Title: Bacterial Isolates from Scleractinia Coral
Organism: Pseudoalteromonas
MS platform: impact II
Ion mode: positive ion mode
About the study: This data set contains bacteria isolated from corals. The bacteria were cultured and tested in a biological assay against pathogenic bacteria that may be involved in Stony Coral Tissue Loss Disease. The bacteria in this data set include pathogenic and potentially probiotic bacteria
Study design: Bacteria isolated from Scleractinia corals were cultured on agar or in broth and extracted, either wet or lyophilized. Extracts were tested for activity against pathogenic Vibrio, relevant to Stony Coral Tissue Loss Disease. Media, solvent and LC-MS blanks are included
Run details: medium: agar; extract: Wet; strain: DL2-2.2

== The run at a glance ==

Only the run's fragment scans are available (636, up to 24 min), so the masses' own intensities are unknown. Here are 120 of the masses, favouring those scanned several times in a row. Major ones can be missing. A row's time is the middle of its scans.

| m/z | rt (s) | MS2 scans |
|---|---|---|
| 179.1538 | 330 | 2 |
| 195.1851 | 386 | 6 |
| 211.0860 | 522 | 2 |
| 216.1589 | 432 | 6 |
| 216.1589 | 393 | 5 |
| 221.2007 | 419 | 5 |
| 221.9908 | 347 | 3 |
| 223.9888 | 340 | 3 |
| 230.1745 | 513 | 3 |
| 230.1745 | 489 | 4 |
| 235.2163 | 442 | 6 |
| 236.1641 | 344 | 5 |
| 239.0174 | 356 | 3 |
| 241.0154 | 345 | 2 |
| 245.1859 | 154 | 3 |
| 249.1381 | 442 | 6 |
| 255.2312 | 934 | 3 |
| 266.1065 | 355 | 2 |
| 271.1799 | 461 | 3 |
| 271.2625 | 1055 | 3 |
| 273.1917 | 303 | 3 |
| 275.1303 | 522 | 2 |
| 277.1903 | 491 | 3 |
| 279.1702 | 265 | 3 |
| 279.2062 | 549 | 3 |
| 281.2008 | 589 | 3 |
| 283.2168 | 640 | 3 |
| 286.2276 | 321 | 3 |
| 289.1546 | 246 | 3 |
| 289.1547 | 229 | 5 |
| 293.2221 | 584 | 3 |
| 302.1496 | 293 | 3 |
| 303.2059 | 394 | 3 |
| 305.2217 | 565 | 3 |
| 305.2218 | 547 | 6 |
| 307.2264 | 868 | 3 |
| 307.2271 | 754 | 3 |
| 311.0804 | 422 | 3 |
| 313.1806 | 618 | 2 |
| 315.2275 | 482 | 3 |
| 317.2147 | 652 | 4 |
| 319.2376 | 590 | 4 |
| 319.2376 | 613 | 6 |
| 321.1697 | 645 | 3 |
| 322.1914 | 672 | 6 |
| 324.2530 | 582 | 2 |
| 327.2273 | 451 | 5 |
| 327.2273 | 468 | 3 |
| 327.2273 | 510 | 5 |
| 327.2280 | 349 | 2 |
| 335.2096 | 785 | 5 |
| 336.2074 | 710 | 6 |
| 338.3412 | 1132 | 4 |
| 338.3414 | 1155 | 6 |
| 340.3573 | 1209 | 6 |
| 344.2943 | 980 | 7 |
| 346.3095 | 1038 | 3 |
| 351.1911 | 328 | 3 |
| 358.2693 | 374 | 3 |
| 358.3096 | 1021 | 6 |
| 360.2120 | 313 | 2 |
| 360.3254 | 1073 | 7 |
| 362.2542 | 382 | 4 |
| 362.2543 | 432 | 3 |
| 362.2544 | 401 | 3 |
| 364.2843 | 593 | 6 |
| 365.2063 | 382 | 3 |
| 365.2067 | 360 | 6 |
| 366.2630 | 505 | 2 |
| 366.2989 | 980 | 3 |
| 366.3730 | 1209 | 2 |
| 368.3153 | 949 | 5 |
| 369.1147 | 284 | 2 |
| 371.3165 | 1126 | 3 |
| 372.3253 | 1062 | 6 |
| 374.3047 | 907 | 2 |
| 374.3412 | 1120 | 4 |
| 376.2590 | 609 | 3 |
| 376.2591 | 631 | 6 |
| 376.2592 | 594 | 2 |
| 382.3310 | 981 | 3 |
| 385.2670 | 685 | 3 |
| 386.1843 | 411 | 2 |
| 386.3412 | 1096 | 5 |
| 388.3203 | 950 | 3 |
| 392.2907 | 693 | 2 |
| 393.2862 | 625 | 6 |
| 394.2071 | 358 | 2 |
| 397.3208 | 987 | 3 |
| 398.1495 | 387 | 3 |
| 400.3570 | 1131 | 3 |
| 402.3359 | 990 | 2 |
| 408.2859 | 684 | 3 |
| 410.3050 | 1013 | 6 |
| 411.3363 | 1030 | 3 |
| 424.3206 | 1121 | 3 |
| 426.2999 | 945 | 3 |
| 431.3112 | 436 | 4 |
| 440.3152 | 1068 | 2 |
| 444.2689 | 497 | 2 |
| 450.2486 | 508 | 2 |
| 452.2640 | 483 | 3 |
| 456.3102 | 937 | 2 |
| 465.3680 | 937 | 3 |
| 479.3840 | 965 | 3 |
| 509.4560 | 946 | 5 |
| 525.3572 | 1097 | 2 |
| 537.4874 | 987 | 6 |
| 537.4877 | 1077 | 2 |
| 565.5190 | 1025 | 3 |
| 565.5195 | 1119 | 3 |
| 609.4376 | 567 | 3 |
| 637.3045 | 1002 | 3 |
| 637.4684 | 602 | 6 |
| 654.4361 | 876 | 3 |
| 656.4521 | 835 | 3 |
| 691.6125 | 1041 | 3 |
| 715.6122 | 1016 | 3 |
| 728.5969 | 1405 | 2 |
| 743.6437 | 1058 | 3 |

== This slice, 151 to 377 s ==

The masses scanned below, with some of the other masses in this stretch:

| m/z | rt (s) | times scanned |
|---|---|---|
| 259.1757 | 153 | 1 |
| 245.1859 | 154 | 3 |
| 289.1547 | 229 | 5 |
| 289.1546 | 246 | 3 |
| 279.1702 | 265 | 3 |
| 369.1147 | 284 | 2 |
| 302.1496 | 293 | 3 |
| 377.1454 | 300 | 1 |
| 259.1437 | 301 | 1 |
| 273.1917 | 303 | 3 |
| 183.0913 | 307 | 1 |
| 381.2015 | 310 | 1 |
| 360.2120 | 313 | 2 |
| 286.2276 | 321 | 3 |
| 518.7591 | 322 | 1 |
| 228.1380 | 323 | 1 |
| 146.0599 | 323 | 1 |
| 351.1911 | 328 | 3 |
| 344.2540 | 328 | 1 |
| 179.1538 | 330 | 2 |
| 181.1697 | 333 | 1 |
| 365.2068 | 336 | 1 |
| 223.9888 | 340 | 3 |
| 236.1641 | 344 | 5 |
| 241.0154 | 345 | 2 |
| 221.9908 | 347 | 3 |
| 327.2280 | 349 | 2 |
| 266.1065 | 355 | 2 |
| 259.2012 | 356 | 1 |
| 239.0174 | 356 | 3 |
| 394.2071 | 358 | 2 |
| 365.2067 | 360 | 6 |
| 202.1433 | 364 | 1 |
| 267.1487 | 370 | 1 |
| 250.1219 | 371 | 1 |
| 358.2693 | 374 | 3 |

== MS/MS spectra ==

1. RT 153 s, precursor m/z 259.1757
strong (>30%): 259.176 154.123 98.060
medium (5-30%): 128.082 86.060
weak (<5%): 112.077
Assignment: Likely formula C11H22N4O3 ([M+H]+, ion C11H23N4O3+). A better scan would help confirm this. (p = 0.90).
Chance of each structure for C11H22N4O3 [M+H]+:
CC(C)CC(NC(=O)CCCN=C(N)N)C(=O)O (in silico) 18%
none of these 82%
Peak formulas, by exact mass:
m/z 259.176 precursor
m/z 154.123 C9H16NO+
m/z 128.082 C5H10N3O+
m/z 98.060 C5H8NO+
m/z 86.060 C4H8NO+

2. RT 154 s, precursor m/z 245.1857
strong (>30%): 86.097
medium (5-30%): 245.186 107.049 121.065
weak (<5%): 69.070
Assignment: Likely formula C12H24N2O3 ([M+H]+, ion C12H25N2O3+). (p = 0.89).
Chance of each structure for C12H24N2O3 [M+H]+:
2-(2-aminohexanoylamino)-4-methylpentanoic acid, CCCCC(N)C(=O)NC(CC(C)C)C(=O)O 24%
H-Leu-Ile-OH, CCC(C)C(NC(=O)C(N)CC(C)C)C(=O)O 8%
Leucylleucine, CC(C)CC(N)C(=O)NC(CC(C)C)C(=O)O 6%
H-Ile-Leu-OH, CCC(C)C(N)C(=O)NC(CC(C)C)C(=O)O 5%
none of these 57%
Peak formulas, by exact mass:
m/z 245.186 precursor
m/z 121.065 C8H9O+
m/z 107.049 C7H7O+
m/z 86.097 C5H12N+

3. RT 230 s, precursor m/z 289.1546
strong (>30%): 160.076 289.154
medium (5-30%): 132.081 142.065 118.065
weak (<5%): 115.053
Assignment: Best ion formula, uncertain: C16H21N2O3+. (p = 0.55).
Peak formulas, by exact mass:
m/z 289.154 precursor
m/z 160.076 C10H10NO+
m/z 142.065 C10H8N+
m/z 132.081 C9H10N+
m/z 118.065 C8H8N+

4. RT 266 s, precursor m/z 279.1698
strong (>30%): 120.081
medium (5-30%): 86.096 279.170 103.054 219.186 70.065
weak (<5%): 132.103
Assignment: Tentatively H-Phe-Leu-OH, CC(C)CC(NC(=O)C(N)Cc1ccccc1)C(=O)O or a related isomer (C15H22N2O3, [M+H]+). (p = 0.54). Class: Carboxylic acids and derivatives.
Peak formulas, by exact mass:
m/z 279.170 precursor
m/z 120.081 C8H10N+
m/z 103.054 C8H7+
m/z 86.096 C5H12N+
m/z 70.065 C4H8N+

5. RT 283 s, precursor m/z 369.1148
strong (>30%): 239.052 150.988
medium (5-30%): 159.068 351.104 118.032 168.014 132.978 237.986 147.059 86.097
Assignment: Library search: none. Ranked ion formulas (unconfirmed): C13H25N2O6S2+ 0.20. Neutral losses: H2O to 351.104. Small ions: 86.097 C5H12N+.

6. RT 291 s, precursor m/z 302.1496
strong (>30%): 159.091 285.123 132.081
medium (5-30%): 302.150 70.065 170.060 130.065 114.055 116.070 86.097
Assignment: Likely trp-pro, NC(Cc1c[nH]c2ccccc12)C(=O)N1CCCC1C(=O)O or a close isomer (C16H19N3O3, [M+H]+). (p = 0.83).
Peak formulas, by exact mass:
m/z 302.150 precursor
m/z 285.123 C16H17N2O3+
m/z 170.060 C11H8NO+
m/z 159.091 C10H11N2+
m/z 132.081 C9H10N+
m/z 130.065 C9H8N+
m/z 116.070 C5H10NO2+
m/z 114.055 C5H8NO2+
m/z 86.097 C5H12N+
m/z 70.065 C4H8N+

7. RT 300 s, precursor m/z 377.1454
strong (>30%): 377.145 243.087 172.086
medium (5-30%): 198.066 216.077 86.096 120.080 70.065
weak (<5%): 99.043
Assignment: C17H20N4O6, seen as [M+H]+; assigned to Riboflavin, Cc1cc2nc3c(=O)[nH]c(=O)nc-3n(CC(O)C(O)C(O)CO)c2cc1C. (p = 0.92).
Chance of each structure for C17H20N4O6 [M+H]+:
Riboflavin, Cc1cc2nc3c(=O)[nH]c(=O)nc-3n(CC(O)C(O)C(O)CO)c2cc1C 92%
none of these 8%
Peak formulas, by exact mass:
m/z 377.145 precursor
m/z 243.087 C12H11N4O2+ from *n1c2nc(=O)[nH]c(=O)c-2nc2cc(C)c(C)cc21
m/z 216.077 C11H10N3O2+
m/z 198.066 C11H8N3O+
m/z 172.086 C10H10N3+
m/z 120.080 C8H10N+
m/z 99.043 C5H7O2+
m/z 86.096 C5H12N+
m/z 70.065 C4H8N+

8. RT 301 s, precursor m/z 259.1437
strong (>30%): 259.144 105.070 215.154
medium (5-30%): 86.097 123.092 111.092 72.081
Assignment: Ion formula C15H19N2O2+; adduct and structure open. (p = 0.98).
Peak formulas, by exact mass:
m/z 259.144 precursor
m/z 215.154 C14H19N2+
m/z 123.092 C7H11N2+
m/z 111.092 C6H11N2+
m/z 105.070 C8H9+
m/z 86.097 C5H12N+
m/z 72.081 C4H10N+

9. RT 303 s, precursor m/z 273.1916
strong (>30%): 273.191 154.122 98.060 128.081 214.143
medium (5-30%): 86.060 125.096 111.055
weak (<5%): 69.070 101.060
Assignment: Likely formula C12H24N4O3 ([M+H]+, ion C12H25N4O3+). (p = 0.75).
Chance of each structure for C12H24N4O3 [M+H]+:
COC(=O)C(CC(C)C)NC(=O)CCCN=C(N)N (in silico) 15%
none of these 85%
Peak formulas, by exact mass:
m/z 273.191 precursor
m/z 214.143 C11H20NO3+
m/z 154.122 C9H16NO+
m/z 128.081 C5H10N3O+
m/z 125.096 C8H13O+
m/z 111.055 C5H7N2O+
m/z 101.060 C5H9O2+
m/z 98.060 C5H8NO+
m/z 86.060 C4H8NO+
m/z 69.070 C5H9+

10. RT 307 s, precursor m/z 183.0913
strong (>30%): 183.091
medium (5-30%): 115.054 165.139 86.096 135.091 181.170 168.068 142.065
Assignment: Tentatively Harman, Cc1nccc2c1[nH]c1ccccc12 (C12H10N2, [M+H]+).

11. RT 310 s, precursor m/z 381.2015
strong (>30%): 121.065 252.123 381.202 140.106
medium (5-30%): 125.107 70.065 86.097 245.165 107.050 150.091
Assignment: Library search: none. Ranked ion formulas (unconfirmed): C19H29N2O6+ 0.83. Top candidate: [M+H]+ of C19H28N2O6. Assuming C19H29N2O6+: assigned ions: 252.123 C13H18NO4+, 245.165 C15H21N2O+, 150.091 C9H12NO+, 140.106 C8H14NO+, 125.107 C7H13N2+, 121.065 C8H9O+, 107.050 C7H7O+, 86.097 C5H12N+, 70.065 C4H8N+.

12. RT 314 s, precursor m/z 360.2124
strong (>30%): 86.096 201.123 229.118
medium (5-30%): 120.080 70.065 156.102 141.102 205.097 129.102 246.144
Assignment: Likely formula C16H29N3O6 ([M+H]+, ion C16H30N3O6+). (p = 0.93).
Chance of each structure for C16H29N3O6 [M+H]+:
Asp-Ile-Ile, CCC(C)C(NC(=O)C(NC(=O)C(N)CC(=O)O)C(C)CC)C(=O)O 11%
Asp-Leu-Ile, CCC(C)C(NC(=O)C(CC(C)C)NC(=O)C(N)CC(=O)O)C(=O)O 8%
Asp-Leu-Leu, CC(C)CC(NC(=O)C(CC(C)C)NC(=O)C(N)CC(=O)O)C(=O)O 7%
Asp-Ile-Leu, CCC(C)C(NC(=O)C(N)CC(=O)O)C(=O)NC(CC(C)C)C(=O)O 7%
none of these 67%
Peak formulas, by exact mass:
m/z 246.144 C10H20N3O4+
m/z 229.118 C10H17N2O4+
m/z 201.123 C9H17N2O3+
m/z 156.102 C8H14NO2+
m/z 141.102 C7H13N2O+
m/z 129.102 C6H13N2O+
m/z 120.080 C8H10N+
m/z 86.096 C5H12N+
m/z 70.065 C4H8N+

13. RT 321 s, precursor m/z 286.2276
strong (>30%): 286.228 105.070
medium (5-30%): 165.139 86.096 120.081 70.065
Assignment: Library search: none. Ranked ion formulas (unconfirmed): C18H28N3+ 0.88. Top candidate: [M+H]+ of C18H27N3. Assuming C18H28N3+: fragment formulas: 165.139 C10H17N2+, 120.081 C8H10N+, 105.070 C8H9+, 86.096 C5H12N+, 70.065 C4H8N+.

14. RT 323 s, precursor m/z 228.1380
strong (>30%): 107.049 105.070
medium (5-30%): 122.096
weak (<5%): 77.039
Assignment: Likely formula C15H17NO ([M+H]+, ion C15H18NO+). (p = 0.98).
Chance of each structure for C15H17NO [M+H]+:
4-[(2-phenylethylamino)methyl]phenol, Oc1ccc(CNCCc2ccccc2)cc1 34%
2-[(2-phenylethylamino)methyl]phenol, Oc1ccccc1CNCCc1ccccc1 6%
none of these 60%
Peak formulas, by exact mass:
m/z 122.096 C8H12N+
m/z 107.049 C7H7O+
m/z 105.070 C8H9+
m/z 77.039 C6H5+

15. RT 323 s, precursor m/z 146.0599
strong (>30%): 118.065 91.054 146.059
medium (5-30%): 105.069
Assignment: Ion formula C9H8NO+; adduct and structure open. (p = 1.00).
Peak formulas, by exact mass:
m/z 146.059 precursor
m/z 118.065 C8H8N+
m/z 91.054 C7H7+

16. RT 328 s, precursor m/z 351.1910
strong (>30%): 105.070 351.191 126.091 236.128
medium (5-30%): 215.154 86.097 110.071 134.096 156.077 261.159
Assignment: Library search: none. Ranked ion formulas (unconfirmed): C18H27N2O5+ 0.75. Top candidate: [M+H]+ of C18H26N2O5. Assuming C18H27N2O5+: fragments: 261.159 C15H21N2O2+, 236.128 C13H18NO3+, 215.154 C14H19N2+, 134.096 C9H12N+, 126.091 C7H12NO+, 105.070 C8H9+, 86.097 C5H12N+.

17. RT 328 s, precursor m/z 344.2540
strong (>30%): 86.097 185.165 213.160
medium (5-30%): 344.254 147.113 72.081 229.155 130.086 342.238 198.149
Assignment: Likely formula C17H33N3O4 ([M+H]+, ion C17H34N3O4+). (p = 0.94). Class: Polypeptides.
Chance of each structure for C17H33N3O4 [M+H]+:
Val-Ile-Ile, CCC(C)C(NC(=O)C(NC(=O)C(N)C(C)C)C(C)CC)C(=O)O 6%
Val-Ile-Leu, CCC(C)C(NC(=O)C(N)C(C)C)C(=O)NC(CC(C)C)C(=O)O 4%
Val-Leu-Ile, CCC(C)C(NC(=O)C(CC(C)C)NC(=O)C(N)C(C)C)C(=O)O 3%
none of these 87%
Peak formulas, by exact mass:
m/z 344.254 precursor
m/z 213.160 C11H21N2O2+
m/z 198.149 C11H20NO2+
m/z 185.165 C10H21N2O+
m/z 147.113 C6H15N2O2+
m/z 130.086 C6H12NO2+
m/z 86.097 C5H12N+
m/z 72.081 C4H10N+

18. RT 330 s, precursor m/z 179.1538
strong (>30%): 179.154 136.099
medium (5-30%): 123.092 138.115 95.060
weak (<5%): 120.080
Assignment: Likely formula C11H18N2 ([M+H]+, ion C11H19N2+). (p = 0.75).
Peak formulas, by exact mass:
m/z 179.154 precursor
m/z 136.099 C8H12N2+•
m/z 123.092 C7H11N2+
m/z 95.060 C5H7N2+

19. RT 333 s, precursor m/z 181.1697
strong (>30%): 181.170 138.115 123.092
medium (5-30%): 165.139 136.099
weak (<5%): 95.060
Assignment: Likely formula C11H20N2 ([M+H]+, ion C11H21N2+). (p = 0.93).
Chance of each structure for C11H20N2 [M+H]+:
2-ethyl-1,5-dimethyl-4-(2-methylpropyl)imidazole, CCc1nc(CC(C)C)c(C)n1C 12%
2,5-di(butan-2-yl)-1H-imidazole, CCC(C)c1cnc(C(C)CC)[nH]1 7%
none of these 81%
Peak formulas, by exact mass:
m/z 181.170 precursor
m/z 165.139 C10H17N2+
m/z 123.092 C7H11N2+
m/z 95.060 C5H7N2+

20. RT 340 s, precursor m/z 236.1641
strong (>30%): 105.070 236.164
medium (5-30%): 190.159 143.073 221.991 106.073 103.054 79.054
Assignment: Tentatively 4-methyl-2-(2-phenylethylamino)pentanoic acid, CC(C)CC(NCCc1ccccc1)C(=O)O or a related isomer (C14H21NO2, [M+H]+). (p = 0.66).
Chance of each structure for C14H21NO2 [M+H]+:
4-methyl-2-(2-phenylethylamino)pentanoic acid, CC(C)CC(NCCc1ccccc1)C(=O)O 37%
none of these 63%
Peak formulas, by exact mass:
m/z 236.164 precursor
m/z 190.159 C13H20N+
m/z 105.070 C8H9+
m/z 103.054 C8H7+
m/z 79.054 C6H7+

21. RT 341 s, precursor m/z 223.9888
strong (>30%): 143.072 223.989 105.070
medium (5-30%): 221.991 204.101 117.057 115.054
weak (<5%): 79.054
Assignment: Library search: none. Formula: undetermined.

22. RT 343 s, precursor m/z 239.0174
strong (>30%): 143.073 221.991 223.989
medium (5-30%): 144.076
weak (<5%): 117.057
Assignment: Likely formula C10H11BrN2 ([M+H]+, ion C10H12BrN2+). (p = 0.99). Class: Indoles and derivatives.
Peak formulas, by exact mass:
m/z 221.991 C10H9BrN+
m/z 143.073 C10H9N+•

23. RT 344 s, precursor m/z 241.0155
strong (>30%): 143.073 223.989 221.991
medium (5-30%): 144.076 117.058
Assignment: Likely formula C10H11BrN2 ([M+H]+, ion C10H12BrN2+). The selected precursor is its M+2 isotope peak. (p = 0.74)

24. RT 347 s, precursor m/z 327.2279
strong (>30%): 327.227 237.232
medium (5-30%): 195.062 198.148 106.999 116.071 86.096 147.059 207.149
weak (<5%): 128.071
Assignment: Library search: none. Formula: undetermined. Small ions: 116.071 C5H10NO2+, 86.096 C5H12N+. Often a marker: 86.096 (leucine or isoleucine immonium); isomers are possible.

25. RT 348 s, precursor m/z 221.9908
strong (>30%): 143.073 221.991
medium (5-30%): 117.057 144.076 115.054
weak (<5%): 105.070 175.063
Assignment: Likely formula C10H8BrN ([M+H]+, ion C10H9BrN+). (p = 0.96).
Peak formulas, by exact mass:
m/z 221.991 precursor
m/z 143.073 C10H9N+•
m/z 115.054 C9H7+

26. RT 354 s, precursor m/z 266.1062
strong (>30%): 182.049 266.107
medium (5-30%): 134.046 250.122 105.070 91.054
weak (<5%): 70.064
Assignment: Tentatively CSc1nc(NCC=C(C)CO)c2[nH]cnc2n1 (C11H15N5OS, [M+H]+). (p = 0.69). Class: Imidazopyrimidines.
Chance of each structure for C11H15N5OS [M+H]+:
CSc1nc(NCC=C(C)CO)c2[nH]cnc2n1 69%
none of these 31%
Peak formulas, by exact mass:
m/z 266.107 precursor
m/z 182.049 C6H8N5S+
m/z 134.046 C5H4N5+
m/z 105.070 C8H9+
m/z 91.054 C7H7+
m/z 70.064 C4H8N+

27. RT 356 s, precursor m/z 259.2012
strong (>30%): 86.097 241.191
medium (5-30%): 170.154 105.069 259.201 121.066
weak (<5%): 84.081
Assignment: Likely formula C13H26N2O3 ([M+H]+, ion C13H27N2O3+). (p = 0.88).
Peak formulas, by exact mass:
m/z 259.201 precursor
m/z 241.191 C13H25N2O2+
m/z 170.154 C10H20NO+
m/z 121.066 C8H9O+
m/z 105.069 C8H9+
m/z 86.097 C5H12N+

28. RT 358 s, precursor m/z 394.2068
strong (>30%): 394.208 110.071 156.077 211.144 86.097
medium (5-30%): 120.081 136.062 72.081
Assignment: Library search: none. Formula: undetermined. Small ions: 156.077 C6H10N3O2+, 136.062 C5H6N5+, 120.081 C8H10N+, 110.071 C5H8N3+, 86.097 C5H12N+, 72.081 C4H10N+. Often a marker: 110.071 (histidine immonium), 86.097 (leucine or isoleucine immonium); isomers are possible.

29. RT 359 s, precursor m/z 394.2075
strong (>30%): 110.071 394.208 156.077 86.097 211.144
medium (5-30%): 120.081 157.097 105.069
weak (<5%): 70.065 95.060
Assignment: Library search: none. Ranked ion formulas (unconfirmed): C18H28N5O5+ 0.30. Small ions: 157.097 C7H13N2O2+, 156.077 C6H10N3O2+, 120.081 C8H10N+, 110.071 C5H8N3+, 105.069 C8H9+, 86.097 C5H12N+. Often a marker: 110.071 (histidine immonium), 86.097 (leucine or isoleucine immonium); isomers are possible.

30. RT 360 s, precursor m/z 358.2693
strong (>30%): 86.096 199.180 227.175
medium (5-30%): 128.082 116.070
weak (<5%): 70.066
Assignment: Likely formula C18H35N3O4 ([M+H]+, ion C18H36N3O4+). (p = 0.97).
Chance of each structure for C18H35N3O4 [M+H]+:
Leu-leu-leu, CC(C)CC(N)C(=O)NC(CC(C)C)C(=O)NC(CC(C)C)C(=O)O 15%
Ile-Ile-Ile, CCC(C)C(N)C(=O)NC(C(=O)NC(C(=O)O)C(C)CC)C(C)CC 4%
none of these 81%
Peak formulas, by exact mass:
m/z 227.175 C12H23N2O2+
m/z 199.180 C11H23N2O+
m/z 128.082 C5H10N3O+
m/z 116.070 C5H10NO2+
m/z 86.096 C5H12N+
m/z 70.066 C4H8N+

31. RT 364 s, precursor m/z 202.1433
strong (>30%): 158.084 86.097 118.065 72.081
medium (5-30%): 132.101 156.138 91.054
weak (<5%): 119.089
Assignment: Likely formula C10H19NO3 ([M+H]+, ion C10H20NO3+). (p = 0.97).
Peak formulas, by exact mass:
m/z 156.138 C9H18NO+
m/z 132.101 C6H14NO2+
m/z 118.065 C8H8N+
m/z 91.054 C7H7+
m/z 86.097 C5H12N+
m/z 72.081 C4H10N+

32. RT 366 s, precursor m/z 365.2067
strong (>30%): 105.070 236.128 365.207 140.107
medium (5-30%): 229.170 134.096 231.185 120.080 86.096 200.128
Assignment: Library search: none. Ranked ion formulas (unconfirmed): C19H29N2O5+ 0.88. Top candidate: [M+H]+ of C19H28N2O5. Assuming C19H29N2O5+: assigned product ions: 236.128 C13H18NO3+, 231.185 C15H23N2+, 229.170 C15H21N2+, 200.128 C10H18NO3+, 140.107 C8H14NO+, 134.096 C9H12N+, 120.080 C8H10N+, 105.070 C8H9+, 86.096 C5H12N+.

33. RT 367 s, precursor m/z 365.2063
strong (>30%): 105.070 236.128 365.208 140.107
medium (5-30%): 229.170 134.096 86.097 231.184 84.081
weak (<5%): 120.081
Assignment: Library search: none. Ranked ion formulas (unconfirmed): C19H29N2O5+ 0.87. Top candidate: [M+H]+ of C19H28N2O5. Assuming C19H29N2O5+: assigned ions: 236.128 C13H18NO3+, 231.184 C15H23N2+, 229.170 C15H21N2+, 140.107 C8H14NO+, 134.096 C9H12N+, 120.081 C8H10N+, 105.070 C8H9+, 86.097 C5H12N+, 84.081 C5H10N+.

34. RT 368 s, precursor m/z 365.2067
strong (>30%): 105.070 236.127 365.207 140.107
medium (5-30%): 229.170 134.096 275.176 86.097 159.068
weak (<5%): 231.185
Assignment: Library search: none. Ranked ion formulas (unconfirmed): C19H29N2O5+ 0.62. Top candidate: [M+H]+ of C19H28N2O5. Assuming C19H29N2O5+: assigned product ions: 236.127 C13H18NO3+, 231.185 C15H23N2+, 229.170 C15H21N2+, 140.107 C8H14NO+, 134.096 C9H12N+, 105.070 C8H9+, 86.097 C5H12N+.

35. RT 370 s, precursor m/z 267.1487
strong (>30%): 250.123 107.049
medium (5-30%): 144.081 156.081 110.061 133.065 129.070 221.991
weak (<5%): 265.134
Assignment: Ion formula C17H19N2O+; adduct and structure open. (p = 1.00).
Peak formulas, by exact mass:
m/z 250.123 C17H16NO+
m/z 156.081 C11H10N+
m/z 144.081 C10H10N+
m/z 133.065 C9H9O+
m/z 129.070 C10H9+
m/z 110.061 C6H8NO+
m/z 107.049 C7H7O+

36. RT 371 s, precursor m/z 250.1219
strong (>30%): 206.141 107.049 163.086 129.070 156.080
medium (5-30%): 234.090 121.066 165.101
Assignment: Ion formula C17H16NO+; adduct and structure open. Another ion of the same compound would help confirm this. (p = 0.95).
Peak formulas, by exact mass:
m/z 234.090 C16H12NO+
m/z 156.080 C11H10N+
m/z 129.070 C10H9+
m/z 121.066 C8H9O+
m/z 107.049 C7H7O+

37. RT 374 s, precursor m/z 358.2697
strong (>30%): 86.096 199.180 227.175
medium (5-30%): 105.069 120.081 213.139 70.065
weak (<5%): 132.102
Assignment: Likely formula C18H35N3O4 ([M+H]+, ion C18H36N3O4+). (p = 0.97).
Chance of each structure for C18H35N3O4 [M+H]+:
Leu-leu-leu, CC(C)CC(N)C(=O)NC(CC(C)C)C(=O)NC(CC(C)C)C(=O)O 15%
Ile-Ile-Ile, CCC(C)C(N)C(=O)NC(C(=O)NC(C(=O)O)C(C)CC)C(C)CC 4%
none of these 81%
Peak formulas, by exact mass:
m/z 227.175 C12H23N2O2+
m/z 199.180 C11H23N2O+
m/z 132.102 C6H14NO2+
m/z 120.081 C8H10N+
m/z 105.069 C8H9+
m/z 86.096 C5H12N+
m/z 70.065 C4H8N+

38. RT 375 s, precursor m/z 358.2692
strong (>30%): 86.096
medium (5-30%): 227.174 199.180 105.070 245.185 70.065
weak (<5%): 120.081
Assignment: Likely formula C18H35N3O4 ([M+H]+, ion C18H36N3O4+). (p = 0.98).
Chance of each structure for C18H35N3O4 [M+H]+:
Leu-leu-leu, CC(C)CC(N)C(=O)NC(CC(C)C)C(=O)NC(CC(C)C)C(=O)O 15%
Ile-Ile-Ile, CCC(C)C(N)C(=O)NC(C(=O)NC(C(=O)O)C(C)CC)C(C)CC 4%
none of these 81%
Peak formulas, by exact mass:
m/z 245.185 C12H25N2O3+
m/z 227.174 C12H23N2O2+
m/z 199.180 C11H23N2O+
m/z 120.081 C8H10N+
m/z 105.070 C8H9+
m/z 86.096 C5H12N+
m/z 70.065 C4H8N+

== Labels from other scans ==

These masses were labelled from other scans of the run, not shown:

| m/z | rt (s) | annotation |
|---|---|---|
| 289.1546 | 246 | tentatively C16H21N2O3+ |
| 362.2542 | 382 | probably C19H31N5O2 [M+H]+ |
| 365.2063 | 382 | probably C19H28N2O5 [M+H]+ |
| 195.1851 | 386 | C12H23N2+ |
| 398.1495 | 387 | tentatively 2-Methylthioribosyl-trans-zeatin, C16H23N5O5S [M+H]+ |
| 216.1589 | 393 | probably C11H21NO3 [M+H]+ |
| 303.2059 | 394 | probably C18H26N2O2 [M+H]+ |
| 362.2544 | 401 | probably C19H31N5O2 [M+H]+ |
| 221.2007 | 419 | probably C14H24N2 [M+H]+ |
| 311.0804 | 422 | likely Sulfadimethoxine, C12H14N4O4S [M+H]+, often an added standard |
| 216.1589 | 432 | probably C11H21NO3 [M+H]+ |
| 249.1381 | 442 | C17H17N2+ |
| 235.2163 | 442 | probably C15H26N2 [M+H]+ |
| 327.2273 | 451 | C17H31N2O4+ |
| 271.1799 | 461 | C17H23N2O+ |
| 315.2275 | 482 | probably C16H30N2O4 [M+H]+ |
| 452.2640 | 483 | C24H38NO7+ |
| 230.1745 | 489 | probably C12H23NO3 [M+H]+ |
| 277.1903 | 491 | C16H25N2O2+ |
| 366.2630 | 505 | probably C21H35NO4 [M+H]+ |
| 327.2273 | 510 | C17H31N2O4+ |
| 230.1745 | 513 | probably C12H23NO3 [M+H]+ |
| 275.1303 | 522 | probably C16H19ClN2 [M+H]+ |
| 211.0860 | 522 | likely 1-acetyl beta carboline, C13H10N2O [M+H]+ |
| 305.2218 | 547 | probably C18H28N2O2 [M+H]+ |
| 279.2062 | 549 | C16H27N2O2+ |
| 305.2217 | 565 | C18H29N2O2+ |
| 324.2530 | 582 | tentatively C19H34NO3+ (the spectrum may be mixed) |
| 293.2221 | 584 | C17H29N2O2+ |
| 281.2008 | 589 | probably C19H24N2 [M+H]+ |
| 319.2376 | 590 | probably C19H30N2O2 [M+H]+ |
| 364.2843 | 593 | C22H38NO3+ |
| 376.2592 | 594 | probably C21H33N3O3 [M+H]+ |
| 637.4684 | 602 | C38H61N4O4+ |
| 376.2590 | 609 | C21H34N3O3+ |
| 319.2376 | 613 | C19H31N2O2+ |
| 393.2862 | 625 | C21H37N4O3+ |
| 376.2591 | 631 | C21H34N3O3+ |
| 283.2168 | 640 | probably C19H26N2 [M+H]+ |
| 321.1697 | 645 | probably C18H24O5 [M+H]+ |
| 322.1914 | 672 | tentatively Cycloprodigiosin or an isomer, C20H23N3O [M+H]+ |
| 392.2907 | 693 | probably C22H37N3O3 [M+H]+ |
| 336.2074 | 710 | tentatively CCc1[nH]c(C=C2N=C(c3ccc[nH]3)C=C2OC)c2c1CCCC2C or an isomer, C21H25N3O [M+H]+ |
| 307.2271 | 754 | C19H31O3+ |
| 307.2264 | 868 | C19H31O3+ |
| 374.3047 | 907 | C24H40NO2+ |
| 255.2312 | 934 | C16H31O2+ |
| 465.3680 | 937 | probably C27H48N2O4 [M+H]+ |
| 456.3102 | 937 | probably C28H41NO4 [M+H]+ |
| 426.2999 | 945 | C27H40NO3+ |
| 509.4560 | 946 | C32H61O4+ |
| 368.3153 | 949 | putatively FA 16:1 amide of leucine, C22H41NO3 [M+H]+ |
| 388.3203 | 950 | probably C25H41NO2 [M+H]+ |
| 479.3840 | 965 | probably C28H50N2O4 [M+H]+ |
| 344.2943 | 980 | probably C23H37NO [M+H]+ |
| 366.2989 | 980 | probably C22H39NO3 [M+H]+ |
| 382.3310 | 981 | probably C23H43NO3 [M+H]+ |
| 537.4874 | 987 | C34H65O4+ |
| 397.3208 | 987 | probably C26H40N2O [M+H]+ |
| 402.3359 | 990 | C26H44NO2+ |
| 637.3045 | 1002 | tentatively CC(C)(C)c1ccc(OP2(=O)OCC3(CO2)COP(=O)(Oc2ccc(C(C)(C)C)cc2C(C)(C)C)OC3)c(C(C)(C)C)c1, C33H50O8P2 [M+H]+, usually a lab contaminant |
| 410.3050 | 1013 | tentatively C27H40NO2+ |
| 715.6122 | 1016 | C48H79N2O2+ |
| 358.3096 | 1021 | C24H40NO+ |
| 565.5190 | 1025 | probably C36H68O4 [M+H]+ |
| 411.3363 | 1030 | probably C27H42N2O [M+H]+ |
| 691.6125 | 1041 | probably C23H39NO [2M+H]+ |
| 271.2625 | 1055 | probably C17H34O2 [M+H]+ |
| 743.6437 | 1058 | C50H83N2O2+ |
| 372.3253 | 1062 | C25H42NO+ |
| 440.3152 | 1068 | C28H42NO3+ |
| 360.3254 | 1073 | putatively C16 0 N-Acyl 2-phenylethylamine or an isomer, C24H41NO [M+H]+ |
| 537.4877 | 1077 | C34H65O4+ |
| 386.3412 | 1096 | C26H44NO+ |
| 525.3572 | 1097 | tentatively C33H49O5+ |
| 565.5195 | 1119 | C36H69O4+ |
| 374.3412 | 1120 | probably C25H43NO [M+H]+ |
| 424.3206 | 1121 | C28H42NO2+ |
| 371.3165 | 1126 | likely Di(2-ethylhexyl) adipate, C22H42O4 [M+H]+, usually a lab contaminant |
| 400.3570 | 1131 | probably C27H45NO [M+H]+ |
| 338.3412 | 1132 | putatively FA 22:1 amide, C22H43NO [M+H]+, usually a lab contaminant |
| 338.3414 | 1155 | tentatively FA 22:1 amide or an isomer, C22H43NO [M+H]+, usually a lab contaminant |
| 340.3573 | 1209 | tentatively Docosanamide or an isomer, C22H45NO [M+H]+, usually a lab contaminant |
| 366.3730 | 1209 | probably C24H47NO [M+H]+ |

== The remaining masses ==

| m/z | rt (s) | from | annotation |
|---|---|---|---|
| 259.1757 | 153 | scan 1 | probably C11H22N4O3 [M+H]+ |
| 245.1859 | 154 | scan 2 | probably C12H24N2O3 [M+H]+ |
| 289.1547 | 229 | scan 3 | tentatively C16H21N2O3+ |
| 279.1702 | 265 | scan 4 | tentatively H-Phe-Leu-OH or an isomer, C15H22N2O3 [M+H]+ |
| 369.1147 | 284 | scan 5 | unlabelled |
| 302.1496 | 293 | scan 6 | likely trp-pro or an isomer, C16H19N3O3 [M+H]+ |
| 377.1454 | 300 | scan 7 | Riboflavin, C17H20N4O6 [M+H]+ |
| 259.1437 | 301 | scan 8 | C15H19N2O2+ |
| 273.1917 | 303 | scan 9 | probably C12H24N4O3 [M+H]+ |
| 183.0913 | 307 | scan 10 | tentatively Harman, C12H10N2 [M+H]+ |
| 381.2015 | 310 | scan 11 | unlabelled |
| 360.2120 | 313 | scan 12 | probably C16H29N3O6 [M+H]+ |
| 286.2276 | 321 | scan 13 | unlabelled |
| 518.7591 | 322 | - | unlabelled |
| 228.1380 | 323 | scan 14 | probably C15H17NO [M+H]+ |
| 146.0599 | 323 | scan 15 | C9H8NO+ |
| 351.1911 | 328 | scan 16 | unlabelled |
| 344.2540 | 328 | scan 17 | probably C17H33N3O4 [M+H]+ |
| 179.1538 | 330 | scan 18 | probably C11H18N2 [M+H]+ |
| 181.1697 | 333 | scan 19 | probably C11H20N2 [M+H]+ |
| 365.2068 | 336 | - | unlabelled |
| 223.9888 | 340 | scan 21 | unlabelled |
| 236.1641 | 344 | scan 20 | tentatively 4-methyl-2-(2-phenylethylamino)pentanoic acid or an isomer, C14H21NO2 [M+H]+ |
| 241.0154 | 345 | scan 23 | perhaps an isotope peak of C10H12BrN2+ |
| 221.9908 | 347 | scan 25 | probably C10H8BrN [M+H]+ |
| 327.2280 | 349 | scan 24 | unlabelled |
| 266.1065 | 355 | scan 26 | tentatively CSc1nc(NCC=C(C)CO)c2[nH]cnc2n1, C11H15N5OS [M+H]+ |
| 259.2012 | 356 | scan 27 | probably C13H26N2O3 [M+H]+ |
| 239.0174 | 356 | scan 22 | probably C10H11BrN2 [M+H]+ |
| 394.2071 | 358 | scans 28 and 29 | unlabelled |
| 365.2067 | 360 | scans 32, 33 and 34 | unlabelled |
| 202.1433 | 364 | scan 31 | probably C10H19NO3 [M+H]+ |
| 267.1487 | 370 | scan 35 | C17H19N2O+ |
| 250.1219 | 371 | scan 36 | probably C17H16NO+ |
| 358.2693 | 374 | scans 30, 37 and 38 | probably C18H35N3O4 [M+H]+ |
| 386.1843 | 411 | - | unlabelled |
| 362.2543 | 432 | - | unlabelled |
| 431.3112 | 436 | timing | probably [2M+H]+ of the molecule that gives 216.1589 (C11H21NO3) |
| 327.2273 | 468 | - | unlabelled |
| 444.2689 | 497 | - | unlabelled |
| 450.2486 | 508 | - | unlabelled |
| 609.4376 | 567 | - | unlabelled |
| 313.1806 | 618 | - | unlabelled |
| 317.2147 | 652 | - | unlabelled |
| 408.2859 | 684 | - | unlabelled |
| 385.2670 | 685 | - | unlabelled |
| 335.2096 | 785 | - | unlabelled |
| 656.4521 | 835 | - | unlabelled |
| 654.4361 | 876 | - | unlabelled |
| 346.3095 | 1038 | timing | probably [M+H]+ of the molecule that gives 691.6125 (C23H39NO) |
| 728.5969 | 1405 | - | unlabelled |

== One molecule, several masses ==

- At 432 s, 2 masses probably come from one molecule, C11H21NO3: 216.1589 [M+H]+ and 431.3112 [2M+H]+.
- At 1041 s, 2 masses probably come from one molecule, C23H39NO: 691.6125 [2M+H]+ and 346.3095 [M+H]+.